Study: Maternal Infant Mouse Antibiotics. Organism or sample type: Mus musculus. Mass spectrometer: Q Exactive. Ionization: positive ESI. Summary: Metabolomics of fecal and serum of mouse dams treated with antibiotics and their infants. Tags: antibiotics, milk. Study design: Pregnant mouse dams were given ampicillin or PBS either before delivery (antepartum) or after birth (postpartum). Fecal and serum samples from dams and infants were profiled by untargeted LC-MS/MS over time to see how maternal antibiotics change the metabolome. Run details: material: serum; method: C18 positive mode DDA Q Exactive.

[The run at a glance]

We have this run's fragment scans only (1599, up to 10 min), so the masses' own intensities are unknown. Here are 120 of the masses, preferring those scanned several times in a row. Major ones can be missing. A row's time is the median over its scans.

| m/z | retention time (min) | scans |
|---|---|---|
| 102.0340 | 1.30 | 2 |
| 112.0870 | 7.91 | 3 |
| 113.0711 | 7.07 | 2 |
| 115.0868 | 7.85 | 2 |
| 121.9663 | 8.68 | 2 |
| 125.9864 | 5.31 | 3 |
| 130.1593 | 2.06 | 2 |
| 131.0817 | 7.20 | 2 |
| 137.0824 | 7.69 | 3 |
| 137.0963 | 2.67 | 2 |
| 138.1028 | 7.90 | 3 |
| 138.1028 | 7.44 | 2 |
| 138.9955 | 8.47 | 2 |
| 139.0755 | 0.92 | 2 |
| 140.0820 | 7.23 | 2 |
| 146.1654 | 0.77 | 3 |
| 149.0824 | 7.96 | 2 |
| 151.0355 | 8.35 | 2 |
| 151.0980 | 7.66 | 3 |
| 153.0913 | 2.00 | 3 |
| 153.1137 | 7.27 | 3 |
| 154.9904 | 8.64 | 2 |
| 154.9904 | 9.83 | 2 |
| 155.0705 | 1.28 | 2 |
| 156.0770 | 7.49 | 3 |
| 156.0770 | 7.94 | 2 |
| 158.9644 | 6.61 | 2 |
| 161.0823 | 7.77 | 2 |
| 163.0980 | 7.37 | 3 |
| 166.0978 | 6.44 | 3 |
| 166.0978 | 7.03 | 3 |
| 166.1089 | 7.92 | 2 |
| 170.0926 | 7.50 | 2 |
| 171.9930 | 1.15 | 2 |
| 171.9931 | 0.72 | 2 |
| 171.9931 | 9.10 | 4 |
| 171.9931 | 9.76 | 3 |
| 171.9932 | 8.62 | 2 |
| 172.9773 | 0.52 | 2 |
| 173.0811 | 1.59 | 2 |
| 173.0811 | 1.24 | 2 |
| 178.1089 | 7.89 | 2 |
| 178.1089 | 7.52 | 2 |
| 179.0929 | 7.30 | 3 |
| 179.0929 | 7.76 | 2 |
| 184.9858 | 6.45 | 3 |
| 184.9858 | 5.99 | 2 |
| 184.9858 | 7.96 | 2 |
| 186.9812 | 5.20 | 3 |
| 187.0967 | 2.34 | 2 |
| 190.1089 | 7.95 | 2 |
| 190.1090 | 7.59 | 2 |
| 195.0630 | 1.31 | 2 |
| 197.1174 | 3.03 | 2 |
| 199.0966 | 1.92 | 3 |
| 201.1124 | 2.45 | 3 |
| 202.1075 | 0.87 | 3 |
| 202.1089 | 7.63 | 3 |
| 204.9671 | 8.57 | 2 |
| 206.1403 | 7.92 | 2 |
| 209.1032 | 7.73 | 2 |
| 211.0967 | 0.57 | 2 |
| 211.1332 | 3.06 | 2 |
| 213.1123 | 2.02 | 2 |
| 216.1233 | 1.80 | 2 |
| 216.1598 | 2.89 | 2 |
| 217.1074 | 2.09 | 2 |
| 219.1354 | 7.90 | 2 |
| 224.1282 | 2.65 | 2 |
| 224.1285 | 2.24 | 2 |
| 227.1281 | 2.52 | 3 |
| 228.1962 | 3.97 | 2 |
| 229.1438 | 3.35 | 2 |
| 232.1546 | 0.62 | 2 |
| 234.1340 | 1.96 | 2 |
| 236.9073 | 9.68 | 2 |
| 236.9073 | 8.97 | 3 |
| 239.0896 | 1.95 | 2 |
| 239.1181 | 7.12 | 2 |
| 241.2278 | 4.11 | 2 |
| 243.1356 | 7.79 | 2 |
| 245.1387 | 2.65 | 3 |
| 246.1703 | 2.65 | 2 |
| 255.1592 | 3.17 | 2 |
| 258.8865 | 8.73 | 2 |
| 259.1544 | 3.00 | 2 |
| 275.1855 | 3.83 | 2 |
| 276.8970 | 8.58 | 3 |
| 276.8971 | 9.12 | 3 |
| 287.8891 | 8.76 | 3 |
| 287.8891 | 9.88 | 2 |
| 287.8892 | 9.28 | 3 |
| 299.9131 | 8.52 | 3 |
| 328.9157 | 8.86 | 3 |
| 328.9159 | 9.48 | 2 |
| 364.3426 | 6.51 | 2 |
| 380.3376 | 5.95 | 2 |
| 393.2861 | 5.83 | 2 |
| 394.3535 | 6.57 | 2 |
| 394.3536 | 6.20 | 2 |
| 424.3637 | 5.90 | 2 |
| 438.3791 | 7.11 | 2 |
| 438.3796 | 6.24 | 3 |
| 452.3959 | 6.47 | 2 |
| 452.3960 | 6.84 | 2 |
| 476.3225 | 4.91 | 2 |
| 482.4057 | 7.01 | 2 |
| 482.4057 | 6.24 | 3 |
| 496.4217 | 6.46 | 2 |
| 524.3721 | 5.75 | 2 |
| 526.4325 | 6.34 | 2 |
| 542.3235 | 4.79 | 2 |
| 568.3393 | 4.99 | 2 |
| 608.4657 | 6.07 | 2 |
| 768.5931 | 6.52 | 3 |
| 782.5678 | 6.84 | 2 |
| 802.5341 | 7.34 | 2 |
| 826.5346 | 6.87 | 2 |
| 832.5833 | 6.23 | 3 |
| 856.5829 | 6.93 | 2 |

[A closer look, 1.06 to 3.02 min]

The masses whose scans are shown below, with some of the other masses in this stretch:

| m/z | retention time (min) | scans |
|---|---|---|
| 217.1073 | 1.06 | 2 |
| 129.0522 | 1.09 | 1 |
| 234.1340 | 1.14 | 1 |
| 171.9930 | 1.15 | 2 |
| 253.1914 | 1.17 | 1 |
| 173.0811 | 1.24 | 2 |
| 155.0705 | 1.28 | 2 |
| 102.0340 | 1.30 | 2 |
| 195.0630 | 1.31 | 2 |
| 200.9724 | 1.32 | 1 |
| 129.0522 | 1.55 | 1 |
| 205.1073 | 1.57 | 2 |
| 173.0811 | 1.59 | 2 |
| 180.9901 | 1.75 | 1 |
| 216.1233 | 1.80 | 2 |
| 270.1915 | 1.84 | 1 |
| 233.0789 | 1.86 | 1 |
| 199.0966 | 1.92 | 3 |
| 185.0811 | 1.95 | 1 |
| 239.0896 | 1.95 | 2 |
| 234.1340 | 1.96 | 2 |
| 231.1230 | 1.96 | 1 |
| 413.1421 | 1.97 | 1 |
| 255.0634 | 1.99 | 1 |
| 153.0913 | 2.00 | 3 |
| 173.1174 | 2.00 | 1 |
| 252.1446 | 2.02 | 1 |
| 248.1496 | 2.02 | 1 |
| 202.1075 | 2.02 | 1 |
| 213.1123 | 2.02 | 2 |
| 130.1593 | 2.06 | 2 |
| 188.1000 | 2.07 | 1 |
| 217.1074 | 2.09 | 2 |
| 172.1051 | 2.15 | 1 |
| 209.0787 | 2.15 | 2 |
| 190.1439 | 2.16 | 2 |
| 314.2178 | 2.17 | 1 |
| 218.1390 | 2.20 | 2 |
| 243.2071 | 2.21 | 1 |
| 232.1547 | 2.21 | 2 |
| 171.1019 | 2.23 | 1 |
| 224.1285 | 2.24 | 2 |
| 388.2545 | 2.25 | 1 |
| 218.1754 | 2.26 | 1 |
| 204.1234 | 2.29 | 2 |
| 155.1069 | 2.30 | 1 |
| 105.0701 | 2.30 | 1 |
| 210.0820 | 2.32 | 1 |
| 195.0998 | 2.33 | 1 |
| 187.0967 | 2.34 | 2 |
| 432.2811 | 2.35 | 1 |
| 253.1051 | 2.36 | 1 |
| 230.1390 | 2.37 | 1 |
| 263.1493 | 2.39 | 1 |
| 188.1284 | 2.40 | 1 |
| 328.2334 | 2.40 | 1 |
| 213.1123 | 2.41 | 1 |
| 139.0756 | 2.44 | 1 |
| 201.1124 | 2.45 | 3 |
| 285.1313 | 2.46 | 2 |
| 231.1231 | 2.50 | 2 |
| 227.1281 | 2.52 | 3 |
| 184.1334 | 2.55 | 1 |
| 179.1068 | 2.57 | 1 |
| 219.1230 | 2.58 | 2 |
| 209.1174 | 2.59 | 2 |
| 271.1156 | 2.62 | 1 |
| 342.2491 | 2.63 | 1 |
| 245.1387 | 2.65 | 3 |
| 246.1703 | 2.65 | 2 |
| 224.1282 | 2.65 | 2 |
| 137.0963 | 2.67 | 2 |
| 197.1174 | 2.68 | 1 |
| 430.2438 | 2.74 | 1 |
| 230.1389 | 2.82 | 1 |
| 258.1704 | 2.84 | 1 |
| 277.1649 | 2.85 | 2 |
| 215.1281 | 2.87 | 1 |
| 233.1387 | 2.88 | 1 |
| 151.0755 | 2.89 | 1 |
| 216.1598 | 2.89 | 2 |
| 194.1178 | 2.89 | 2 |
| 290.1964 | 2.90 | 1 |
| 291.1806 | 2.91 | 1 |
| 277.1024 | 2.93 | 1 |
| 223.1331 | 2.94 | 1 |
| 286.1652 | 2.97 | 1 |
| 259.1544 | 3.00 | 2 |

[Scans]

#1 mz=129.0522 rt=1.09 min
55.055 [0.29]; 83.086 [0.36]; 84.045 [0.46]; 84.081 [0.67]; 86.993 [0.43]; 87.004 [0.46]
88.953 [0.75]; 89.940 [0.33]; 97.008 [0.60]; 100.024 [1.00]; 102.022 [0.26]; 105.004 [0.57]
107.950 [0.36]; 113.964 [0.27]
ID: Neutral losses: C3H6 to 87.004. Small ions: 84.045 C4H6NO+.

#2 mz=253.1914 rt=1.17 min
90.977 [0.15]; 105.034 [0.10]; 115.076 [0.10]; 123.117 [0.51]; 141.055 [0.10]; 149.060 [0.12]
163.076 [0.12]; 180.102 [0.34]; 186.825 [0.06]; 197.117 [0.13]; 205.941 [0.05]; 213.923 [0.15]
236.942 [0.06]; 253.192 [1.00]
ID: Candidate ion formulas, none certain: C14H25N2O2+ 0.21. Small ions: 123.117 C9H15+, 115.076 C6H11O2+.

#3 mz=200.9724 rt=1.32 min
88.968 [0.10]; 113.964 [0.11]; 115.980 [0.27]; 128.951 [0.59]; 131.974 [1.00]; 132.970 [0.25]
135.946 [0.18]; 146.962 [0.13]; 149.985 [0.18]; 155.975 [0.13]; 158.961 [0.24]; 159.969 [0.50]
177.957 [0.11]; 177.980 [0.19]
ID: Likely inorganic or metal-containing ion. (p = 0.80)

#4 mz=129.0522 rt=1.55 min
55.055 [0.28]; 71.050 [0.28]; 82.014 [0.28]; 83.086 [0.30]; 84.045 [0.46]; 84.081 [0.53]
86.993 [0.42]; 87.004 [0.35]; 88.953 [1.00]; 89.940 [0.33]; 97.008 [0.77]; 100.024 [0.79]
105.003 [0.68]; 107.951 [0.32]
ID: Neutral losses: C3H6 to 87.004. Small ions: 84.045 C4H6NO+.

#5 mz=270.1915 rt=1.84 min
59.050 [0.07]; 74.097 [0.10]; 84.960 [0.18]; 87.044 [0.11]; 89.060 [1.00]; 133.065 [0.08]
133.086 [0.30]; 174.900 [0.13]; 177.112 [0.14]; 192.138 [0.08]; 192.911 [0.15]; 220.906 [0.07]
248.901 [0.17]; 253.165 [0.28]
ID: Tentatively 2,5,8,11,14-Pentaoxahexadecan-16-ol, COCCOCCOCCOCCOCCO (C11H24O6, [M+NH4]+). (p = 0.54). Likely class: Organooxygen compounds.
Possible structures for C11H24O6 [M+NH4]+ (probability):
- 2,5,8,11,14-Pentaoxahexadecan-16-ol, COCCOCCOCCOCCOCCO, p=54%
- OCCCOCCOCCOCCOCCO (in silico), p=3%
- something else, p=43%
Assigned peaks:
- 59.050 C3H7O+
- 87.044 C4H7O2+
- 89.060 C4H9O2+
- 133.065 C9H9O+
- 133.086 C6H13O3+
- 177.112 C8H17O4+
- 253.165 C11H25O6+

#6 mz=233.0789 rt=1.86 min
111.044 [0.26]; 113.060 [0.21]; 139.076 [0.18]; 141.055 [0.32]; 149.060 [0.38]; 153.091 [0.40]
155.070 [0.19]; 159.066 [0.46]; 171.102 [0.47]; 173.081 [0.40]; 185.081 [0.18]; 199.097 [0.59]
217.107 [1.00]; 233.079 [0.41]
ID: Ion formula C11H14NaO4+; adduct and structure open. (p = 0.95). Likely class: Benzene and substituted derivatives. Another ion of the same compound would help confirm this.
Assigned peaks:
- 111.044 C6H7O2+
- 113.060 C6H9O2+
- 139.076 C8H11O2+
- 141.055 C7H9O3+
- 149.060 C9H9O2+
- 153.091 C9H13O2+
- 155.070 C8H11O3+
- 159.066 C7H11O4+
- 173.081 C8H13O4+
- 185.081 C9H13O4+
- 233.079 C11H14NaO4+ (precursor)

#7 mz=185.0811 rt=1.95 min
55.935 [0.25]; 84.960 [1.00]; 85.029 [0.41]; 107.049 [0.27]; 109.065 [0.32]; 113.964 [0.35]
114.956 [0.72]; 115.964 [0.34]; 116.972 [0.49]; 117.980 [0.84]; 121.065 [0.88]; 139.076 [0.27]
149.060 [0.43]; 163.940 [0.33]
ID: Ion formula probably C9H13O4+. Much of the strong signal is not assigned to this ion.

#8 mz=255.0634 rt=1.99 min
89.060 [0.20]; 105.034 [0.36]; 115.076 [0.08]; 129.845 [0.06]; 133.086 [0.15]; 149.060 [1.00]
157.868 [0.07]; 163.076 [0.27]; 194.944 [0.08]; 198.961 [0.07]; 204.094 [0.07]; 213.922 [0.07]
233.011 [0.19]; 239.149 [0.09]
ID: Likely formula C10H16O5 ([M+K]+, ion C10H16KO5+). Another ion of the same compound would help confirm this. (p = 0.89).
Assigned peaks:
- 89.060 C4H9O2+
- 105.034 C7H5O+
- 115.076 C6H11O2+
- 133.086 C6H13O3+
- 149.060 C9H9O2+
- 163.076 C10H11O2+

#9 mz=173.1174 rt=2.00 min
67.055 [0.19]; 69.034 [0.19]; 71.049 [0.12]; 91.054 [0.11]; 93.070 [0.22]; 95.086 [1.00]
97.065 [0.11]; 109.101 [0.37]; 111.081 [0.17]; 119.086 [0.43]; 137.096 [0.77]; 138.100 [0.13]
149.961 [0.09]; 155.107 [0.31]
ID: Ion formula C9H17O3+; adduct and structure open. (p = 0.99).
Assigned peaks:
- 67.055 C5H7+
- 69.034 C4H5O+
- 71.049 C4H7O+
- 91.054 C7H7+
- 93.070 C7H9+
- 95.086 C7H11+
- 97.065 C6H9O+
- 109.101 C8H13+
- 111.081 C7H11O+
- 119.086 C9H11+
- 137.096 C9H13O+
- 155.107 C9H15O2+

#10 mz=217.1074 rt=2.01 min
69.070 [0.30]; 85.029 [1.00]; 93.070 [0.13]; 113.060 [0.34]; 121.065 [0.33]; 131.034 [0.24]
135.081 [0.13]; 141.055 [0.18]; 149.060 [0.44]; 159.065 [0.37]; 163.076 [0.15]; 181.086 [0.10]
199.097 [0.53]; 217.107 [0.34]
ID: Ion formula probably C10H17O5+. (p = 0.78).
Assigned peaks:
- 69.070 C5H9+
- 85.029 C4H5O2+
- 93.070 C7H9+
- 113.060 C6H9O2+
- 121.065 C8H9O+
- 131.034 C5H7O4+
- 135.081 C9H11O+
- 141.055 C7H9O3+
- 149.060 C9H9O2+
- 159.065 C7H11O4+
- 163.076 C10H11O2+
- 181.086 C10H13O3+
- 199.097 C10H15O4+
- 217.107 C10H17O5+ (precursor)

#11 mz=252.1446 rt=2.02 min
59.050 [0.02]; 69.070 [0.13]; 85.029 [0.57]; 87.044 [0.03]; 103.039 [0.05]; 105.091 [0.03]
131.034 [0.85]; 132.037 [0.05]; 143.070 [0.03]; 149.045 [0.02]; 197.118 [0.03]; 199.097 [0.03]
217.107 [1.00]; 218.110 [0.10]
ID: Likely formula C10H18O6 ([M+NH4]+, ion C10H22NO6+). (p = 0.99).
Assigned peaks:
- 69.070 C5H9+
- 85.029 C4H5O2+
- 103.039 C4H7O3+
- 131.034 C5H7O4+
- 217.107 C10H17O5+

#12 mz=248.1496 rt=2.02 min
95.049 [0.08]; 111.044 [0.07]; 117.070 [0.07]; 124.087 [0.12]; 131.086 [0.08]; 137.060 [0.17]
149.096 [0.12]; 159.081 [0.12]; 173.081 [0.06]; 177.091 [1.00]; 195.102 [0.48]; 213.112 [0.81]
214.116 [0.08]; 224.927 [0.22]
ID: Likely formula C11H18O5 ([M+NH4]+, ion C11H22NO5+). (p = 0.99).
Assigned peaks:
- 95.049 C6H7O+
- 111.044 C6H7O2+
- 117.070 C9H9+
- 131.086 C10H11+
- 137.060 C8H9O2+
- 149.096 C10H13O+
- 159.081 C11H11O+
- 173.081 C8H13O4+
- 177.091 C11H13O2+
- 195.102 C11H15O3+
- 213.112 C11H17O4+

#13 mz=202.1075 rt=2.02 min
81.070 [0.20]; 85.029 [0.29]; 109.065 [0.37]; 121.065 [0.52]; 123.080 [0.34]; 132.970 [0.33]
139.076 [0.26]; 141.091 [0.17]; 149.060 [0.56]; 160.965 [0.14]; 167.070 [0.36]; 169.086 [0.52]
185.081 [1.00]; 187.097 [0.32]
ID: Ion formula C9H16NO4+; adduct and structure open. (p = 1.00).
Assigned peaks:
- 81.070 C6H9+
- 85.029 C4H5O2+
- 109.065 C7H9O+
- 121.065 C8H9O+
- 123.080 C8H11O+
- 139.076 C8H11O2+
- 141.091 C8H13O2+
- 149.060 C9H9O2+
- 167.070 C9H11O3+
- 185.081 C9H13O4+

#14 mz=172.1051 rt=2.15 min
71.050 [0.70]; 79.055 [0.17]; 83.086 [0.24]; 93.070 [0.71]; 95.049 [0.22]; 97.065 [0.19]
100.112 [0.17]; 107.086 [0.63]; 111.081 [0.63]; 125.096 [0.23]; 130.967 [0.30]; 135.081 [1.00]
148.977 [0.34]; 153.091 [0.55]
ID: Likely formula C9H14O3 ([M+H]+, ion C9H15O3+). What was isolated is the M+1 isotope of that ion. (p = 0.85)

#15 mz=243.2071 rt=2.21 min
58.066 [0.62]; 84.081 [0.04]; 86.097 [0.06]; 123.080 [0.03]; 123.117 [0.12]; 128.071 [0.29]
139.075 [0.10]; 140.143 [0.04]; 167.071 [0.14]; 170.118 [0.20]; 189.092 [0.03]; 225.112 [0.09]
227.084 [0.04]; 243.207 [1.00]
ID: Ion formula probably C13H27N2O2+. Another ion of the same compound would help confirm this. (p = 0.78).
Assigned peaks:
- 58.066 C3H8N+
- 84.081 C5H10N+
- 86.097 C5H12N+
- 123.080 C8H11O+
- 123.117 C9H15+
- 128.071 C6H10NO2+
- 140.143 C9H18N+
- 170.118 C9H16NO2+
- 243.207 C13H27N2O2+ (precursor)

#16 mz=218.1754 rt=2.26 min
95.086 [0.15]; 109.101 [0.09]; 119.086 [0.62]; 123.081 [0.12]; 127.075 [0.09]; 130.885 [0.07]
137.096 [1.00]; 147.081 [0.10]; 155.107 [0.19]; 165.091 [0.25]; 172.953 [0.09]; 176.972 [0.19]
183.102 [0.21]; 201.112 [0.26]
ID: Likely formula C11H20O3 ([M+NH4]+, ion C11H24NO3+). (p = 0.87).
Assigned peaks:
- 95.086 C7H11+
- 109.101 C8H13+
- 119.086 C9H11+
- 123.081 C8H11O+
- 137.096 C9H13O+
- 155.107 C9H15O2+

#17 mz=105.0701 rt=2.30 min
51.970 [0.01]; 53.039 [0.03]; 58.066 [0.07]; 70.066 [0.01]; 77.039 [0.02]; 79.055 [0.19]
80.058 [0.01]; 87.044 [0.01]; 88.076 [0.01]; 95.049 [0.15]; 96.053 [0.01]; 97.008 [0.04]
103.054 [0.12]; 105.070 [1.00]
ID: Ion formula C8H9+; adduct and structure open. A better scan would help confirm this.

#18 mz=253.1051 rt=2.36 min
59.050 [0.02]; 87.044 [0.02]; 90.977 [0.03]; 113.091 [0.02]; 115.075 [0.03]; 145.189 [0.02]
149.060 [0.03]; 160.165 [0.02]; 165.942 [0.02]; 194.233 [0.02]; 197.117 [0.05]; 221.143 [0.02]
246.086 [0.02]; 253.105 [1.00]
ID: Ion formula C11H18NaO5+; adduct and structure open. Another ion of the same compound would help confirm this.

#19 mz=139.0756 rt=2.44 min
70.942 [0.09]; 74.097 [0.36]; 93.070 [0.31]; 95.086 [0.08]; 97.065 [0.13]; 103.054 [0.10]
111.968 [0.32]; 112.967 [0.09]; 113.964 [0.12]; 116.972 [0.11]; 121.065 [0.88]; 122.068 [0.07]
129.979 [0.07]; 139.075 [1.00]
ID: Likely formula C8H10O2 ([M+H]+, ion C8H11O2+). (p = 0.83).
Assigned peaks:
- 93.070 C7H9+
- 95.086 C7H11+
- 97.065 C6H9O+
- 103.054 C8H7+
- 121.065 C8H9O+
- 139.075 C8H11O2+ (precursor)

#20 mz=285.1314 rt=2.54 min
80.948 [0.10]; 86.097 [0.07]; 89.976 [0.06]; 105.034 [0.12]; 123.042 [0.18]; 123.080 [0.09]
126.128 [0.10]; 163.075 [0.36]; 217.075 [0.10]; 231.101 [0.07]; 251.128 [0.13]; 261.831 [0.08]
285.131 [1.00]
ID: Small ions: 126.128 C8H16N+, 123.080 C8H11O+, 86.097 C5H12N+.

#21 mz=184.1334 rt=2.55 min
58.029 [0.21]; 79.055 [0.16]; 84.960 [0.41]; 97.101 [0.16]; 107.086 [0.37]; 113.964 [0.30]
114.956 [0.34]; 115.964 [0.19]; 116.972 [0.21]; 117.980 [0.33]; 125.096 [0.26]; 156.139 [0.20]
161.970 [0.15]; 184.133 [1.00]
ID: Ion formula probably C10H18NO2+. (p = 0.82).
Assigned peaks:
- 58.029 C2H4NO+
- 79.055 C6H7+
- 97.101 C7H13+
- 107.086 C8H11+
- 125.096 C8H13O+
- 156.139 C9H18NO+
- 184.133 C10H18NO2+ (precursor)

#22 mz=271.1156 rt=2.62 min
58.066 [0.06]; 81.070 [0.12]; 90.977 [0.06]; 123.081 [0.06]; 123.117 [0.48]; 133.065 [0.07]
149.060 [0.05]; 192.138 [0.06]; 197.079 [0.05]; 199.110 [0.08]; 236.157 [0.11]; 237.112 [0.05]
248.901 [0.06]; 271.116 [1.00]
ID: Ion formula C11H20NaO6+; adduct and structure open. Another ion of the same compound would help confirm this. (p = 0.94).
Assigned peaks:
- 81.070 C6H9+
- 123.081 C8H11O+
- 123.117 C9H15+
- 133.065 C9H9O+
- 149.060 C9H9O2+
- 197.079 C8H14NaO4+
- 271.116 C11H20NaO6+ (precursor)

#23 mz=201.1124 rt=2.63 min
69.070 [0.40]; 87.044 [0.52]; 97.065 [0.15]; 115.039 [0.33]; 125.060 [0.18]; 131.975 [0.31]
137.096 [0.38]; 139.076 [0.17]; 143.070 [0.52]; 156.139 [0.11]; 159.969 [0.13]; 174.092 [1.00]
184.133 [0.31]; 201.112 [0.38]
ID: Ion formula C10H17O4+; adduct and structure open. (p = 0.97).
Assigned peaks:
- 69.070 C5H9+
- 87.044 C4H7O2+
- 97.065 C6H9O+
- 115.039 C5H7O3+
- 125.060 C7H9O2+
- 137.096 C9H13O+
- 139.076 C8H11O2+
- 143.070 C7H11O3+
- 201.112 C10H17O4+ (precursor)

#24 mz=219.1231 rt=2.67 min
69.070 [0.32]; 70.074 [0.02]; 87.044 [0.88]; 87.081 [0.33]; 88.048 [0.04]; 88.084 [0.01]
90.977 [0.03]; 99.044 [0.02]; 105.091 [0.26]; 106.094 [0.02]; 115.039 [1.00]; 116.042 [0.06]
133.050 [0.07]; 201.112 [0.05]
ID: Tentatively neopentyl glycol glutarate, CC(C)(CO)COC(=O)CCCC(=O)O (C10H18O5, [M+H]+). (p = 0.64). Likely class: Hydroxy acids and derivatives.
Possible structures for C10H18O5 [M+H]+ (probability):
- neopentyl glycol glutarate, CC(C)(CO)COC(=O)CCCC(=O)O, p=64%
- 5-(5-hydroxypentoxy)-5-oxopentanoic acid, O=C(O)CCCC(=O)OCCCCCO, p=4%
- something else, p=32%
Assigned peaks:
- 69.070 C5H9+
- 87.044 C4H7O2+
- 87.081 C5H11O+
- 105.091 C5H13O2+
- 115.039 C5H7O3+
- 133.050 C5H9O4+
- 201.112 C10H17O4+

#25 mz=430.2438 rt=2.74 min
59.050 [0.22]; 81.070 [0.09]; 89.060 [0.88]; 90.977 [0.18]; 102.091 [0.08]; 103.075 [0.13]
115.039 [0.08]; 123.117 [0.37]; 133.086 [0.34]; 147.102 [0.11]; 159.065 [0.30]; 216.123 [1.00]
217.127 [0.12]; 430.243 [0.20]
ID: Tentatively COC(=O)CCC(=O)OCCN1C(C)(C)CC(OC(=O)CCC(=O)OC)CC1(C)C (C21H35NO8, [M+H]+). (p = 0.65).
Possible structures for C21H35NO8 [M+H]+ (probability):
- COC(=O)CCC(=O)OCCN1C(C)(C)CC(OC(=O)CCC(=O)OC)CC1(C)C, p=65%
- something else, p=35%
Assigned peaks:
- 59.050 C3H7O+
- 81.070 C6H9+
- 89.060 C4H9O2+
- 102.091 C5H12NO+
- 103.075 C5H11O2+
- 115.039 C5H7O3+
- 123.117 C9H15+
- 133.086 C6H13O3+
- 147.102 C7H15O3+
- 159.065 C7H11O4+
- 216.123 C10H18NO4+
- 430.243 C21H36NO8+ (precursor)

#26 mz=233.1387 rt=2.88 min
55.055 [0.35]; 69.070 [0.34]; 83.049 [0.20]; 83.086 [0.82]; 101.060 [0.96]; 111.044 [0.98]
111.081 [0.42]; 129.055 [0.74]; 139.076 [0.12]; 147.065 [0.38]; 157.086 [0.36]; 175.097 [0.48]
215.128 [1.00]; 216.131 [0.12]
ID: [M+H]+ of C11H20O5; a weak lead is 8-(3-hydroxypropoxy)-8-oxooctanoic acid, O=C(O)CCCCCCC(=O)OCCCO or something close to it. (p = 0.52).
Possible structures for C11H20O5 [M+H]+ (probability):
- 8-(3-hydroxypropoxy)-8-oxooctanoic acid, O=C(O)CCCCCCC(=O)OCCCO, p=38%
- CC(O)COC(=O)CCCCCCC(=O)O (in silico), p=4%
- something else, p=58%
Assigned peaks:
- 55.055 C4H7+
- 69.070 C5H9+
- 83.049 C5H7O+
- 83.086 C6H11+
- 101.060 C5H9O2+
- 111.044 C6H7O2+
- 111.081 C7H11O+
- 129.055 C6H9O3+
- 139.076 C8H11O2+
- 147.065 C6H11O4+
- 157.086 C8H13O3+
- 175.097 C8H15O4+
- 215.128 C11H19O4+

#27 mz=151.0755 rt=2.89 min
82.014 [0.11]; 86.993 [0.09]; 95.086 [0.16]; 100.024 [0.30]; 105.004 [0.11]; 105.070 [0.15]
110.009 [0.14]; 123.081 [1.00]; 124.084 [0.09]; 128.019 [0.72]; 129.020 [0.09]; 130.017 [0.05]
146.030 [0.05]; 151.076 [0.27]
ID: Ion formula C9H11O2+; adduct and structure open.

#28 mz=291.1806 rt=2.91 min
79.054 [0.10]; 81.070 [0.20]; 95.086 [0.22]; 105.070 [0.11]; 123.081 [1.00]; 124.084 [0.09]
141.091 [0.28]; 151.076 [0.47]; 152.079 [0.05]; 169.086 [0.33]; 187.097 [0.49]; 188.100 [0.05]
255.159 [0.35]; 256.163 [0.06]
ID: Likely formula C14H26O6 ([M+H]+, ion C14H27O6+). (p = 0.99).
Assigned peaks:
- 79.054 C6H7+
- 81.070 C6H9+
- 95.086 C7H11+
- 105.070 C8H9+
- 123.081 C8H11O+
- 141.091 C8H13O2+
- 151.076 C9H11O2+
- 187.097 C9H15O4+
- 255.159 C14H23O4+

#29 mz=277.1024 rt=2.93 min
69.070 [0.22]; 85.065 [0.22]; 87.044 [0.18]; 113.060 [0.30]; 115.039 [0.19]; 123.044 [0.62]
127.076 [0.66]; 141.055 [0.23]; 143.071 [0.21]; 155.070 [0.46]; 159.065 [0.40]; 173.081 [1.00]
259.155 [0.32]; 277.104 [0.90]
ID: Elutes with scan 26, and the two masses fit one molecule, C11H20O5, as [M+H]+ there and [M+2Na-H]+ here. Going by this scan only: Small ions: 173.081 C8H13O4+, 159.065 C7H11O4+, 143.071 C7H11O3+, 141.055 C7H9O3+, 123.044 C7H7O2+, 115.039 C5H7O3+, 113.060 C6H9O2+, 87.044 C4H7O2+, 85.065 C5H9O+, 69.070 C5H9+.

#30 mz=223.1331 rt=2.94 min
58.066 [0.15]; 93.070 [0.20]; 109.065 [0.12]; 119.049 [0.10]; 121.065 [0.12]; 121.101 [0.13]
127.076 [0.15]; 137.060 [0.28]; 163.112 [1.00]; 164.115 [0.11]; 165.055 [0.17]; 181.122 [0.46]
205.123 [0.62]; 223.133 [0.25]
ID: Ion formula C13H19O3+; adduct and structure open. (p = 1.00).
Assigned peaks:
- 93.070 C7H9+
- 109.065 C7H9O+
- 119.049 C8H7O+
- 121.065 C8H9O+
- 121.101 C9H13+
- 127.076 C7H11O2+
- 137.060 C8H9O2+
- 163.112 C11H15O+
- 165.055 C9H9O3+
- 181.122 C11H17O2+
- 205.123 C13H17O2+
- 223.133 C13H19O3+ (precursor)

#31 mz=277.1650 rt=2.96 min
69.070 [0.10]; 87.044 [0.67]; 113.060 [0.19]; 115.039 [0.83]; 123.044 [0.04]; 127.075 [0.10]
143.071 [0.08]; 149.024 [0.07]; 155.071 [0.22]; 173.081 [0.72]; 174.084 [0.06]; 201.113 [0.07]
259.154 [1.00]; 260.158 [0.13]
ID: Likely formula C13H24O6 ([M+H]+, ion C13H25O6+). (p = 0.99). Likely class: Fatty Acyls.
Assigned peaks:
- 69.070 C5H9+
- 87.044 C4H7O2+
- 113.060 C6H9O2+
- 115.039 C5H7O3+
- 123.044 C7H7O2+
- 127.075 C7H11O2+
- 143.071 C7H11O3+
- 173.081 C8H13O4+
- 201.113 C10H17O4+
- 259.154 C13H23O5+

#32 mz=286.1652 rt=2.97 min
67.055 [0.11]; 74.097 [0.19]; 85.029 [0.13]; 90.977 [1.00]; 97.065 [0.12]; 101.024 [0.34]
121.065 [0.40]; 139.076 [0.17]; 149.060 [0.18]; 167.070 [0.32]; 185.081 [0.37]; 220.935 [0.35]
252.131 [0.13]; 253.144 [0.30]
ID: Ion formula probably C14H24NO5+. (p = 0.61).
Assigned peaks:
- 67.055 C5H7+
- 74.097 C4H12N+
- 85.029 C4H5O2+
- 97.065 C6H9O+
- 101.024 C4H5O3+
- 121.065 C8H9O+
- 139.076 C8H11O2+
- 149.060 C9H9O2+
- 167.070 C9H11O3+
- 185.081 C9H13O4+

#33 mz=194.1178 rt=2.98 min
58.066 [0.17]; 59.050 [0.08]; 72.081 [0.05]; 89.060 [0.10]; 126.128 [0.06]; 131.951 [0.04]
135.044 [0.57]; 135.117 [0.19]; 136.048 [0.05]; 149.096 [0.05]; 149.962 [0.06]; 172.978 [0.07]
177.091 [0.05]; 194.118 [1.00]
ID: Ion formula probably C11H16NO2+. (p = 0.66).
Possible structures for C11H16NO2 [M]+ (probability):
- (3-carboxyphenyl)methyl-trimethylazanium, C[N+](C)(C)Cc1cccc(C(=O)O)c1, p=35%
- (4-carboxyphenyl)methyl-trimethylazanium, C[N+](C)(C)Cc1ccc(C(=O)O)cc1, p=5%
- something else, p=60%
Assigned peaks:
- 58.066 C3H8N+
- 59.050 C3H7O+
- 72.081 C4H10N+
- 135.044 C8H7O2+
- 135.117 C10H15+
- 149.096 C10H13O+
- 177.091 C11H13O2+
- 194.118 C11H16NO2+ (precursor)

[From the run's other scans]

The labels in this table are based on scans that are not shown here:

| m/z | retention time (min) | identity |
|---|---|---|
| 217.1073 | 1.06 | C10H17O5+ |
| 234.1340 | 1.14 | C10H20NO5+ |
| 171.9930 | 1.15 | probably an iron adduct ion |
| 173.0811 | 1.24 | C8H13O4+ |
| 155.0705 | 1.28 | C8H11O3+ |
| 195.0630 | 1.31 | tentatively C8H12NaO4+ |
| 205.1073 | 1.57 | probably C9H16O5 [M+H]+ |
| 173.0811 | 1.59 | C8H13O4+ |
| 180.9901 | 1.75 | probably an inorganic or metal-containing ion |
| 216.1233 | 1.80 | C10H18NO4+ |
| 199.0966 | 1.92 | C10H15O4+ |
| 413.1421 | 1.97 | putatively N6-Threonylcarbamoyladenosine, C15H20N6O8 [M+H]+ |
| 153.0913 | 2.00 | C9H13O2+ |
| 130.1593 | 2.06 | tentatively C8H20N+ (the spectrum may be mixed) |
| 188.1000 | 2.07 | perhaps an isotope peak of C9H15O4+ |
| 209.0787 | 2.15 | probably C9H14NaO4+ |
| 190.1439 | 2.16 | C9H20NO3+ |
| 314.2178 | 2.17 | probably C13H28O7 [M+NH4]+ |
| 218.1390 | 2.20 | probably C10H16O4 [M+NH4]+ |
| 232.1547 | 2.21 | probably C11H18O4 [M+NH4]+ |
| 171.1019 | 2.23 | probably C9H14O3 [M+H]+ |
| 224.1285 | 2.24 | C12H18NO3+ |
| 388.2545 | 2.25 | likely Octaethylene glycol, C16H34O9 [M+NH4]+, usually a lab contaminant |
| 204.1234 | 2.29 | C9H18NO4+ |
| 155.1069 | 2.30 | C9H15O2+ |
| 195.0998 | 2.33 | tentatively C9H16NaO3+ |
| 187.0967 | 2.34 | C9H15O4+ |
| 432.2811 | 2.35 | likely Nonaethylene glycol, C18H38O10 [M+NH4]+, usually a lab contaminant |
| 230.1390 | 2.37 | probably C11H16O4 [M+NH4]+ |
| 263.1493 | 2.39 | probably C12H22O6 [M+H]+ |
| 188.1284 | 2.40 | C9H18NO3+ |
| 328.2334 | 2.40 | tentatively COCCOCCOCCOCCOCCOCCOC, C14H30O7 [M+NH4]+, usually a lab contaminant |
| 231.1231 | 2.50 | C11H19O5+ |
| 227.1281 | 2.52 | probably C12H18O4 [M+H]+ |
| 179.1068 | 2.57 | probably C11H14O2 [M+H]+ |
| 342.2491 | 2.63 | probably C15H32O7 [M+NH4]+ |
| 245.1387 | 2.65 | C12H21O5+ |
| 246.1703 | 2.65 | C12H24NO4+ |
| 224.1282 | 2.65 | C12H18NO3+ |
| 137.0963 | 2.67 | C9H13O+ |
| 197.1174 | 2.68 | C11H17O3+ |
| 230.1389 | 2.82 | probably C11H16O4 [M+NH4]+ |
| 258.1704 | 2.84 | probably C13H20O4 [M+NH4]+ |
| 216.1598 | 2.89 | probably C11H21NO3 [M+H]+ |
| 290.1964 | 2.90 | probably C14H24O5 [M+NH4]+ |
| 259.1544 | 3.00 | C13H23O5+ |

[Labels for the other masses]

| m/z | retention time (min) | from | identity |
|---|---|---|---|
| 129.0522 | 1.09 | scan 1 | unknown |
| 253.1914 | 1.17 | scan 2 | unknown |
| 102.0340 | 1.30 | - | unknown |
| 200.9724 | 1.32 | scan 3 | probably an inorganic or metal-containing ion |
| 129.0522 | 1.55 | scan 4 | unknown |
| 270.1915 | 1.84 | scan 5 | tentatively 2,5,8,11,14-Pentaoxahexadecan-16-ol, C11H24O6 [M+NH4]+, usually a lab contaminant |
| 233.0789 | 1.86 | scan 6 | probably C11H14NaO4+ |
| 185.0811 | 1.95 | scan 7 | tentatively C9H13O4+ (the spectrum may be mixed) |
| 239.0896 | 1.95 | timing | probably [M+Na]+ of the molecule that gives 255.0634 (C10H16O5) |
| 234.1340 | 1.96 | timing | probably [M+NH4]+ of the molecule that gives 255.0634 (C10H16O5) |
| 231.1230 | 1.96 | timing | probably [M+H]+ of the molecule that gives 248.1496 (C11H18O5) |
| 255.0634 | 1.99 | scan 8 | probably C10H16O5 [M+K]+ |
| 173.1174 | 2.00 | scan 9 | C9H17O3+ |
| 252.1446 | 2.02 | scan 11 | probably C10H18O6 [M+NH4]+ |
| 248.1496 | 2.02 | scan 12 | probably C11H18O5 [M+NH4]+ |
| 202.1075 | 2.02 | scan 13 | C9H16NO4+ |
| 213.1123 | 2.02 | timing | probably [M+H-H2O]+ of the molecule that gives 248.1496 (C11H18O5) |
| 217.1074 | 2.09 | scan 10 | tentatively C10H17O5+ |
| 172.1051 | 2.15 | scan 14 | perhaps an isotope peak of C9H15O3+ |
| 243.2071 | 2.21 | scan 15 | tentatively C13H27N2O2+ |
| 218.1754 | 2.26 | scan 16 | probably C11H20O3 [M+NH4]+ |
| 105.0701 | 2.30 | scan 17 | probably C8H9+ |
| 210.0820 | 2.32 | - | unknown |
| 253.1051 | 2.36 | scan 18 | probably C11H18NaO5+ |
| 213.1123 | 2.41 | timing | probably [M+H]+ of the molecule that gives 230.1390 (C11H16O4) |
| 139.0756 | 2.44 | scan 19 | probably C8H10O2 [M+H]+ |
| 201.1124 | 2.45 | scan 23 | C10H17O4+ |
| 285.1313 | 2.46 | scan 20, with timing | probably [M+Na]+ of the molecule that gives 263.1493 (C12H22O6) |
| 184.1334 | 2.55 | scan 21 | tentatively C10H18NO2+ |
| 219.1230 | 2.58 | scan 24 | tentatively neopentyl glycol glutarate, C10H18O5 [M+H]+ |
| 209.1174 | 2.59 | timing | probably [M+H-H2O]+ of the molecule that gives 227.1281 (C12H18O4) |
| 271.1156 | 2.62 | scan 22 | probably C11H20NaO6+ |
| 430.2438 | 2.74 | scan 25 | tentatively COC(=O)CCC(=O)OCCN1C(C)(C)CC(OC(=O)CCC(=O)OC)CC1(C)C, C21H35NO8 [M+H]+, usually a lab contaminant |
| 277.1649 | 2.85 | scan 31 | probably C13H24O6 [M+H]+ |
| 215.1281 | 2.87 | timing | probably [M+H-H2O]+ of the molecule that gives 233.1387 (tentatively 8-(3-hydroxypropoxy)-8-oxooctanoic acid or an isomer) |
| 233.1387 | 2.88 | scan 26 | tentatively 8-(3-hydroxypropoxy)-8-oxooctanoic acid or an isomer, C11H20O5 [M+H]+ |
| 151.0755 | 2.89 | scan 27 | probably C9H11O2+ |
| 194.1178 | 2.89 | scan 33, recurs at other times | tentatively C11H16NO2+ (perhaps background, or a peak's tail) |
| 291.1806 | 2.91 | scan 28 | probably C14H26O6 [M+H]+ |
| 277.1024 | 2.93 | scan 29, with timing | probably [M+2Na-H]+ of the molecule that gives 233.1387 (tentatively 8-(3-hydroxypropoxy)-8-oxooctanoic acid or an isomer) |
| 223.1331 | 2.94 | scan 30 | C13H19O3+ |
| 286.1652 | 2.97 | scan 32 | tentatively C14H24NO5+ |

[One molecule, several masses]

- At 1.99 min, 3 masses probably come from one molecule, C10H16O5: 255.0634 [M+K]+, 239.0896 [M+Na]+ and 234.1340 [M+NH4]+.
- At 2.02 min, 3 masses probably come from one molecule, C11H18O5: 248.1496 [M+NH4]+, 231.1230 [M+H]+ and 213.1123 [M+H-H2O]+.
- At 2.37 min, 2 masses probably come from one molecule, C11H16O4: 230.1390 [M+NH4]+ and 213.1123 [M+H]+.
- At 2.39 min, 2 masses probably come from one molecule, C12H22O6: 263.1493 [M+H]+ and 285.1313 [M+Na]+.
- At 2.52 min, 2 masses probably come from one molecule, C12H18O4: 227.1281 [M+H]+ and 209.1174 [M+H-H2O]+.
- At 2.88 min, 3 masses probably come from one molecule, tentatively 8-(3-hydroxypropoxy)-8-oxooctanoic acid or an isomer (C11H20O5): 233.1387 [M+H]+, 215.1281 [M+H-H2O]+ and 277.1024 [M+2Na-H]+.